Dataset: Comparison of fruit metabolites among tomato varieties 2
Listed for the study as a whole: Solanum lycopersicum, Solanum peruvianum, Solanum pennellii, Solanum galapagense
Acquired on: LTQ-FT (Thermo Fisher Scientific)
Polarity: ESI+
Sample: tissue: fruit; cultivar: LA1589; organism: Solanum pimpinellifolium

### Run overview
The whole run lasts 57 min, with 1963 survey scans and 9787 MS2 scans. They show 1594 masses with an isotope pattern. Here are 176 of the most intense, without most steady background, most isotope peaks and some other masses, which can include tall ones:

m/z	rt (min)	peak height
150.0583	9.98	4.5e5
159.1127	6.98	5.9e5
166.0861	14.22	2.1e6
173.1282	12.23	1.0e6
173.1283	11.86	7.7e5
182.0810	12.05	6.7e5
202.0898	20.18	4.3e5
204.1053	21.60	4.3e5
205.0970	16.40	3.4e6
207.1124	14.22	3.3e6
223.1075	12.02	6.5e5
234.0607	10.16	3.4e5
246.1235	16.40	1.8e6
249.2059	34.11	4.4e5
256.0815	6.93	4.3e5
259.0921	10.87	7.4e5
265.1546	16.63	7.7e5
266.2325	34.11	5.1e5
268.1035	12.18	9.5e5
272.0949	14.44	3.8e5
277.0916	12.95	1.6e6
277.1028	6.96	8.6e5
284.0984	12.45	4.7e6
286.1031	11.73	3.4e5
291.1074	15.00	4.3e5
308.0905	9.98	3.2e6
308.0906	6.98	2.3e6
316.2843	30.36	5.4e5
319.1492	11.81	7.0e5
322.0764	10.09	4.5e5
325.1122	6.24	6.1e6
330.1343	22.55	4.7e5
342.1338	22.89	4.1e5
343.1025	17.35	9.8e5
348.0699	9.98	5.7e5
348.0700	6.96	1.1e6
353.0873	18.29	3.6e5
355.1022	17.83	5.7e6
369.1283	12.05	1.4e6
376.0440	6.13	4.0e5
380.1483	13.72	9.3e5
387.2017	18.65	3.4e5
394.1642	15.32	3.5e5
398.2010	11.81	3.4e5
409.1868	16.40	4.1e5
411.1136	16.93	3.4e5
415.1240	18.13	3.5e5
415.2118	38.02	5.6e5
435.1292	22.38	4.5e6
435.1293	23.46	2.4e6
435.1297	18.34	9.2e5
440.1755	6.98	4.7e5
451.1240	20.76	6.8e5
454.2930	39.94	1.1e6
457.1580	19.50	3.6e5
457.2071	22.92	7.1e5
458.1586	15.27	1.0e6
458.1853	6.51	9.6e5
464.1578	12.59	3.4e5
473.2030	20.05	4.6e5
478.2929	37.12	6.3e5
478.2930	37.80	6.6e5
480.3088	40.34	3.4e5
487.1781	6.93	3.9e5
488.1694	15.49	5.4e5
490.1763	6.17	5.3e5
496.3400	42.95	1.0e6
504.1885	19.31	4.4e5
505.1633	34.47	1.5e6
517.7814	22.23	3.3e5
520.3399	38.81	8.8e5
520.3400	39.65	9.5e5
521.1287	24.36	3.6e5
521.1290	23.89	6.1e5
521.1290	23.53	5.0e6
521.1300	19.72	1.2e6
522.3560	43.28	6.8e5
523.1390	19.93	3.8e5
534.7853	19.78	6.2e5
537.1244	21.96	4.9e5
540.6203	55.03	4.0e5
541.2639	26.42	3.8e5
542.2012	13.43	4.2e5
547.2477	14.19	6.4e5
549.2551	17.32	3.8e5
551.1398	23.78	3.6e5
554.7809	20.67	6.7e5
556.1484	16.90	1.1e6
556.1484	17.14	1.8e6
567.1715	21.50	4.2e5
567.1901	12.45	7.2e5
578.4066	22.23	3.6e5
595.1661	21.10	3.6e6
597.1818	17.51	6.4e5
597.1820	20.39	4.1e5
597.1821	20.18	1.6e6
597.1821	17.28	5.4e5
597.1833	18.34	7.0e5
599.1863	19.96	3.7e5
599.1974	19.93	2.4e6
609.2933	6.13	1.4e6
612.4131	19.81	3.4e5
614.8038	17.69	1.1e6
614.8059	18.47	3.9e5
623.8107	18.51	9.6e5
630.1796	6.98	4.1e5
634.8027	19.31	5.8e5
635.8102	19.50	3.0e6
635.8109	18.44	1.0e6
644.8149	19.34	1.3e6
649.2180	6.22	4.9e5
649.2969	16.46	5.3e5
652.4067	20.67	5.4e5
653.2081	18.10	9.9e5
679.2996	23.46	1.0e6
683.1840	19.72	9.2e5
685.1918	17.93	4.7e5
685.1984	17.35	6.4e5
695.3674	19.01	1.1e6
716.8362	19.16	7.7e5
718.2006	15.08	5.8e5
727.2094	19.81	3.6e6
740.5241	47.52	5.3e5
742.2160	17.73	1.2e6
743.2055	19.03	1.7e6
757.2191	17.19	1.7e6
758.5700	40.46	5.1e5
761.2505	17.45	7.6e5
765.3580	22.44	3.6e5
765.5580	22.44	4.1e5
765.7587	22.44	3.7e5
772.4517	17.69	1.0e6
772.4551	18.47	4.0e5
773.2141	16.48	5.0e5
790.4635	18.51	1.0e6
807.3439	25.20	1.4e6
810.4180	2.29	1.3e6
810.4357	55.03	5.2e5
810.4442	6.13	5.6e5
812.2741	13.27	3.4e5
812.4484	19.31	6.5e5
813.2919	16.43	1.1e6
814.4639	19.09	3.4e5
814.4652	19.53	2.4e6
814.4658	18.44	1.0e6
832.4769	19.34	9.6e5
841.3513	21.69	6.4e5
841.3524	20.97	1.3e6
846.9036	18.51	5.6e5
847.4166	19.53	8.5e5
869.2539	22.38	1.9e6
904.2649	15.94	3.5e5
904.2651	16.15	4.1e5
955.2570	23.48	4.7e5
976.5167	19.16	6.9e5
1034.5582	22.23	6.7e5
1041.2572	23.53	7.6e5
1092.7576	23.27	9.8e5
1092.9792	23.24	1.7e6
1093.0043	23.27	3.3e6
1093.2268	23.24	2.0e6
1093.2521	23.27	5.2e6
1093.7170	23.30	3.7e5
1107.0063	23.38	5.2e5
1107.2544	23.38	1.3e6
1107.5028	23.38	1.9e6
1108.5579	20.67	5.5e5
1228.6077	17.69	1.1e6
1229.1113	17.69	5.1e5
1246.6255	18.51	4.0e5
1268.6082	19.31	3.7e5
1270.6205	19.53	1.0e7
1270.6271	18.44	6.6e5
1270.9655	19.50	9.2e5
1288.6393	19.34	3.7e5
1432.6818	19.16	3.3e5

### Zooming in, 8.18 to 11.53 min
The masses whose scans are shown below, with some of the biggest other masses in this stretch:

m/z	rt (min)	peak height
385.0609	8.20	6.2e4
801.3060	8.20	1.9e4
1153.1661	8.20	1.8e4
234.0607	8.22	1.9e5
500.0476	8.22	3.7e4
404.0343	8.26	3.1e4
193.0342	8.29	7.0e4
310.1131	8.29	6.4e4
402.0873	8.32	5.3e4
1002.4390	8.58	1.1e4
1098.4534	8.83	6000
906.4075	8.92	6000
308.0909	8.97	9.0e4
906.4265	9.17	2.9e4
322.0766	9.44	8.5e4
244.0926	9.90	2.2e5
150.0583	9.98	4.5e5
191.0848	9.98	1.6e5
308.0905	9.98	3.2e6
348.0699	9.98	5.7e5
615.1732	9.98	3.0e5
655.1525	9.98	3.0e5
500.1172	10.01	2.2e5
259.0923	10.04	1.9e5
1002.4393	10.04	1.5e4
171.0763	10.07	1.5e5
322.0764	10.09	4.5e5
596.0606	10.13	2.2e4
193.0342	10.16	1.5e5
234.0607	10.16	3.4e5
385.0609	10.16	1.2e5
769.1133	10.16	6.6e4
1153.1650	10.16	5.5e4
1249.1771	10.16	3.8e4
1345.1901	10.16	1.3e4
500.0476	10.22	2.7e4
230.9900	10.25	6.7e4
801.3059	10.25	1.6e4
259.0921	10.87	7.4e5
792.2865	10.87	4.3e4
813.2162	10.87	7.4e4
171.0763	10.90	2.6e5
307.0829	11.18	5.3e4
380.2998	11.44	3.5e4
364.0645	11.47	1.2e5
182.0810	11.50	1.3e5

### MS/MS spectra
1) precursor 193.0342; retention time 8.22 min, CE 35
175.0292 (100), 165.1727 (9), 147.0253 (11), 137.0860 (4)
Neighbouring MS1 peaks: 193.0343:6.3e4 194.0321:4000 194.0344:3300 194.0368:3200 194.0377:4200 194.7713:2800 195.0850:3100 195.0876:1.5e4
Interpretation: Best ion formula, uncertain: C6H9O7+. Some main peaks are unassigned, so the spectrum may be mixed.

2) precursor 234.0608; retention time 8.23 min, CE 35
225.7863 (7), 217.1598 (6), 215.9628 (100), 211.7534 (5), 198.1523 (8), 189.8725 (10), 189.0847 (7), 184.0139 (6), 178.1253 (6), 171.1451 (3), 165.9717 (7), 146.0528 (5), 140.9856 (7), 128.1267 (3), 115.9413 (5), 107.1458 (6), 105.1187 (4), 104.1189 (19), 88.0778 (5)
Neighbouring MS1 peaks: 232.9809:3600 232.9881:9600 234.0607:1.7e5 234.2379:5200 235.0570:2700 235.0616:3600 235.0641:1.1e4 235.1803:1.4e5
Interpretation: Best ion formula, uncertain: C8H12NO7+. Another ion of the same compound would help confirm this. Some main peaks are unassigned, so the spectrum may be mixed.

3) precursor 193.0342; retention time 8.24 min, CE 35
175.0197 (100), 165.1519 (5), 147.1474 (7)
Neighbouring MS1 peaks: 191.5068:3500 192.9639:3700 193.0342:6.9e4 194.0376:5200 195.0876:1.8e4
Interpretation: Best ion formula, uncertain: C6H9O7+. A better scan would help confirm this.

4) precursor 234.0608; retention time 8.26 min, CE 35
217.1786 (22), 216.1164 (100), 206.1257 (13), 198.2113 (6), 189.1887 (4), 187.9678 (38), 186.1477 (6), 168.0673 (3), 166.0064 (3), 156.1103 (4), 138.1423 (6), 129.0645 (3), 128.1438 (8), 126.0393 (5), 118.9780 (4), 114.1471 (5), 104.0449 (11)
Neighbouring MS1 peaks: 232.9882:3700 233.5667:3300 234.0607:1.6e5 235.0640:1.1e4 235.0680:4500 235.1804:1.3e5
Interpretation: Best ion formula, uncertain: C8H12NO7+. Another ion of the same compound would help confirm this. Some main peaks are unassigned, so the spectrum may be mixed.

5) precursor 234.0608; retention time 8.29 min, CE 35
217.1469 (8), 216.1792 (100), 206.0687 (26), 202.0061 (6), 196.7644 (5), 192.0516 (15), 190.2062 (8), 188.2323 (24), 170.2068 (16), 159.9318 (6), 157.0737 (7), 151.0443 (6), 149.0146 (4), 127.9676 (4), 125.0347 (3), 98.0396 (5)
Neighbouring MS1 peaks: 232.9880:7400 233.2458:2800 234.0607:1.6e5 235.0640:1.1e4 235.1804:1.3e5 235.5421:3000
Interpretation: Best ion formula, uncertain: C8H12NO7+. Another ion of the same compound would help confirm this. Some main peaks are unassigned, so the spectrum may be mixed.

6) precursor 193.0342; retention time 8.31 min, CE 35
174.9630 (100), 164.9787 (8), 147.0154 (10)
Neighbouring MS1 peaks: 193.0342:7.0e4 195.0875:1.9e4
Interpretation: Best ion formula, uncertain: C6H9O7+. A better scan would help confirm this. Some main peaks are unassigned, so the spectrum may be mixed.

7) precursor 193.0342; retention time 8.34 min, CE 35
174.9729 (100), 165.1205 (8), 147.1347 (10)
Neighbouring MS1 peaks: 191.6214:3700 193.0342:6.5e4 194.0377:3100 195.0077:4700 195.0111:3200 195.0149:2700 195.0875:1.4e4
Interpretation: Best ion formula, uncertain: C6H9O7+. A better scan would help confirm this. Some main peaks are unassigned, so the spectrum may be mixed.

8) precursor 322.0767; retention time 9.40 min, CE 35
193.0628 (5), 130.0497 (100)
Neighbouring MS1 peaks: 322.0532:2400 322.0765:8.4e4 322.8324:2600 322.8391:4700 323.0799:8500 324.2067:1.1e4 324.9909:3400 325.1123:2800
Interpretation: Best ion formula, uncertain: C11H16NO10+.

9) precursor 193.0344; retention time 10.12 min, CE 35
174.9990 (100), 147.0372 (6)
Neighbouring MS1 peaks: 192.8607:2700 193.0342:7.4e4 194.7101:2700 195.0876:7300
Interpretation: The ion is C6H9O7+. A better scan would help confirm this. Some main peaks are unassigned, so the spectrum may be mixed.

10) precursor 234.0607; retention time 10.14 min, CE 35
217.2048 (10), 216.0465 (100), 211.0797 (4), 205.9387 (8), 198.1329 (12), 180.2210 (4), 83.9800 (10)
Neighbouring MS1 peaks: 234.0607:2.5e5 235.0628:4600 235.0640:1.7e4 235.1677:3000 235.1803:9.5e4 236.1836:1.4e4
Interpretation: Best ion formula, uncertain: C8H12NO7+. Another ion of the same compound would help confirm this.

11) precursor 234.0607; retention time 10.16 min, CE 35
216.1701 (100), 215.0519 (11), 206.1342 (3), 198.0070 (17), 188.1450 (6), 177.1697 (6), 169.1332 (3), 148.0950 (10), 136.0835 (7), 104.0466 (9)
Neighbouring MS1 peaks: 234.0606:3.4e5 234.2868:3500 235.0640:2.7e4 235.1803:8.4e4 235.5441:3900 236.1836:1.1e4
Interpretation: Best ion formula, uncertain: C8H12NO7+. Another ion of the same compound would help confirm this. Some main peaks are unassigned, so the spectrum may be mixed.

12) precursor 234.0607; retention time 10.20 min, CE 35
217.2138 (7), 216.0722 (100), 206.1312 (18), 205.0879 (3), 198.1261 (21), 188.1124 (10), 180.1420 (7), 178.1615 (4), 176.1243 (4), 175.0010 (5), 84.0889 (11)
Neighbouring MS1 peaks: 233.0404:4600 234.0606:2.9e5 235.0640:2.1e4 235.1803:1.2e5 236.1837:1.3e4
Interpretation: Best ion formula, uncertain: C8H12NO7+. Another ion of the same compound would help confirm this. Some main peaks are unassigned, so the spectrum may be mixed.

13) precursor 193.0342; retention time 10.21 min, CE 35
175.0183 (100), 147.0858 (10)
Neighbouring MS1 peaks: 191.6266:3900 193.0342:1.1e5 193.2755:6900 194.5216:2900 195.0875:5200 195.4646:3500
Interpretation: The ion is C6H9O7+. A better scan would help confirm this. Some main peaks are unassigned, so the spectrum may be mixed.

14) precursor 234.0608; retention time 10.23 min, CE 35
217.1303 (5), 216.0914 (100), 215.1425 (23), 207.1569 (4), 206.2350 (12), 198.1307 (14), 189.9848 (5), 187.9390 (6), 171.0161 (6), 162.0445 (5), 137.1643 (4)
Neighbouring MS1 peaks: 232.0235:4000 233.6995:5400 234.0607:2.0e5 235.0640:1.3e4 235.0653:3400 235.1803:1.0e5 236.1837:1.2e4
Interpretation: Best ion formula, uncertain: C8H12NO7+. Another ion of the same compound would help confirm this. Some main peaks are unassigned, so the spectrum may be mixed.

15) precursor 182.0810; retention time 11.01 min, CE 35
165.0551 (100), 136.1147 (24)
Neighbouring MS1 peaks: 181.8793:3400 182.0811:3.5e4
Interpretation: The ion is C9H12NO3+.

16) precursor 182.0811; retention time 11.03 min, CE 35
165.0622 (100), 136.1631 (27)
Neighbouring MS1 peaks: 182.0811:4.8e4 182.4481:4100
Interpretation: The ion is C9H12NO3+. A better scan would help confirm this. Some main peaks are unassigned, so the spectrum may be mixed.

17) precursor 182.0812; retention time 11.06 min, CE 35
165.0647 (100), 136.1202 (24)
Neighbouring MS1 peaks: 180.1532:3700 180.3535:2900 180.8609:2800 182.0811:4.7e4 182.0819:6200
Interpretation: Best ion formula, uncertain: C9H12NO3+. Some main peaks are unassigned, so the spectrum may be mixed.

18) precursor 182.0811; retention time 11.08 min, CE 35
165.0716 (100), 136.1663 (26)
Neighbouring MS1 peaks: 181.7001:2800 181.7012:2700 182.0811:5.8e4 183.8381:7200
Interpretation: The ion is C9H12NO3+. A better scan would help confirm this. Some main peaks are unassigned, so the spectrum may be mixed.

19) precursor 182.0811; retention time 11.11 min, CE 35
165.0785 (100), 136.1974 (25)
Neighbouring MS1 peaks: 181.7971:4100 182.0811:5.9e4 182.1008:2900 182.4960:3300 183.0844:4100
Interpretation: The ion is C9H12NO3+. A better scan would help confirm this.
Structure candidates for C9H11NO3 [M+H]+, most likely first: 0.14 Tyrosine, NC(Cc1ccc(O)cc1)C(=O)O; 0.86 none of these

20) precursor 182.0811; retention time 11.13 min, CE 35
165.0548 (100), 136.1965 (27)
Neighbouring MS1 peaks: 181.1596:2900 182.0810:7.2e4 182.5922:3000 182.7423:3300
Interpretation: The ion is C9H12NO3+. A better scan would help confirm this.

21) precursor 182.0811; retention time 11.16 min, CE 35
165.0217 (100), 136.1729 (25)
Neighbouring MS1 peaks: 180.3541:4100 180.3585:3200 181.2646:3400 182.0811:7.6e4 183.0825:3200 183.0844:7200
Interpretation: The ion is C9H12NO3+. A better scan would help confirm this. Some main peaks are unassigned, so the spectrum may be mixed.

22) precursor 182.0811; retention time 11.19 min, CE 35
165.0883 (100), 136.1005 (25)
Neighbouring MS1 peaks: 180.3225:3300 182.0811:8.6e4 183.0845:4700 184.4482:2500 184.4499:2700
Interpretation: The ion is C9H12NO3+. A better scan would help confirm this. Some main peaks are unassigned, so the spectrum may be mixed.

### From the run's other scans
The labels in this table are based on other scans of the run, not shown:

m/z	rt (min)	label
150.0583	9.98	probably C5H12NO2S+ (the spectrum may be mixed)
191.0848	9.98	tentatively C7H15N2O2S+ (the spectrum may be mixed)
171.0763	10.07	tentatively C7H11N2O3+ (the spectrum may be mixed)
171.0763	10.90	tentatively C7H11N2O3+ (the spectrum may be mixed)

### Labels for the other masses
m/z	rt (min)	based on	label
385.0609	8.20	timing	probably [2M+H]+ of the molecule that gives 193.0342 (tentatively C6H8O7)
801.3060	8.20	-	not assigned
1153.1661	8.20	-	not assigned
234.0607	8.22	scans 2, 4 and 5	tentatively C8H12NO7+ (the spectrum may be mixed)
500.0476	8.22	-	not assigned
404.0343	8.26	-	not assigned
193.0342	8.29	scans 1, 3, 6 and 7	tentatively C6H9O7+ (the spectrum may be mixed), which with 385.0609 and 402.0873 fits [M+H]+ of C6H8O7
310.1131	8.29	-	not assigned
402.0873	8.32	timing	probably [2M+NH4]+ of the molecule that gives 193.0342 (tentatively C6H8O7)
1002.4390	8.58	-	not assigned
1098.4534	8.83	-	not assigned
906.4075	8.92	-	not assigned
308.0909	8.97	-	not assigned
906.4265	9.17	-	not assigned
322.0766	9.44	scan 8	tentatively C11H16NO10+
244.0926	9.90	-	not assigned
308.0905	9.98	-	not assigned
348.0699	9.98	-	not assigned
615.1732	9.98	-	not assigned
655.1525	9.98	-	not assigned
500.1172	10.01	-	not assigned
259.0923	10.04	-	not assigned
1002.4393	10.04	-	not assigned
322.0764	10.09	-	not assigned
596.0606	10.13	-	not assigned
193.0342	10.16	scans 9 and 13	probably C6H9O7+ (the spectrum may be mixed)
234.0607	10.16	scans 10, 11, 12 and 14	tentatively C8H12NO7+
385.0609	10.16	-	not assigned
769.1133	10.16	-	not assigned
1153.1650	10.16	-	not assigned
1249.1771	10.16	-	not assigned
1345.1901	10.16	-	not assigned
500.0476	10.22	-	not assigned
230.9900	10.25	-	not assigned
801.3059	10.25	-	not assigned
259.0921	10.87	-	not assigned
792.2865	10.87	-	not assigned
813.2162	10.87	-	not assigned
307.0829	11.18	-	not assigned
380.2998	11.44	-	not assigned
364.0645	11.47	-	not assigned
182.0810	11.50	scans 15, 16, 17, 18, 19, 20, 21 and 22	C9H12NO3+

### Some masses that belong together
- At 8.29 min, 3 masses probably come from one molecule, C6H8O7: 193.0342 [M+H]+, 385.0609 [2M+H]+ and 402.0873 [2M+NH4]+.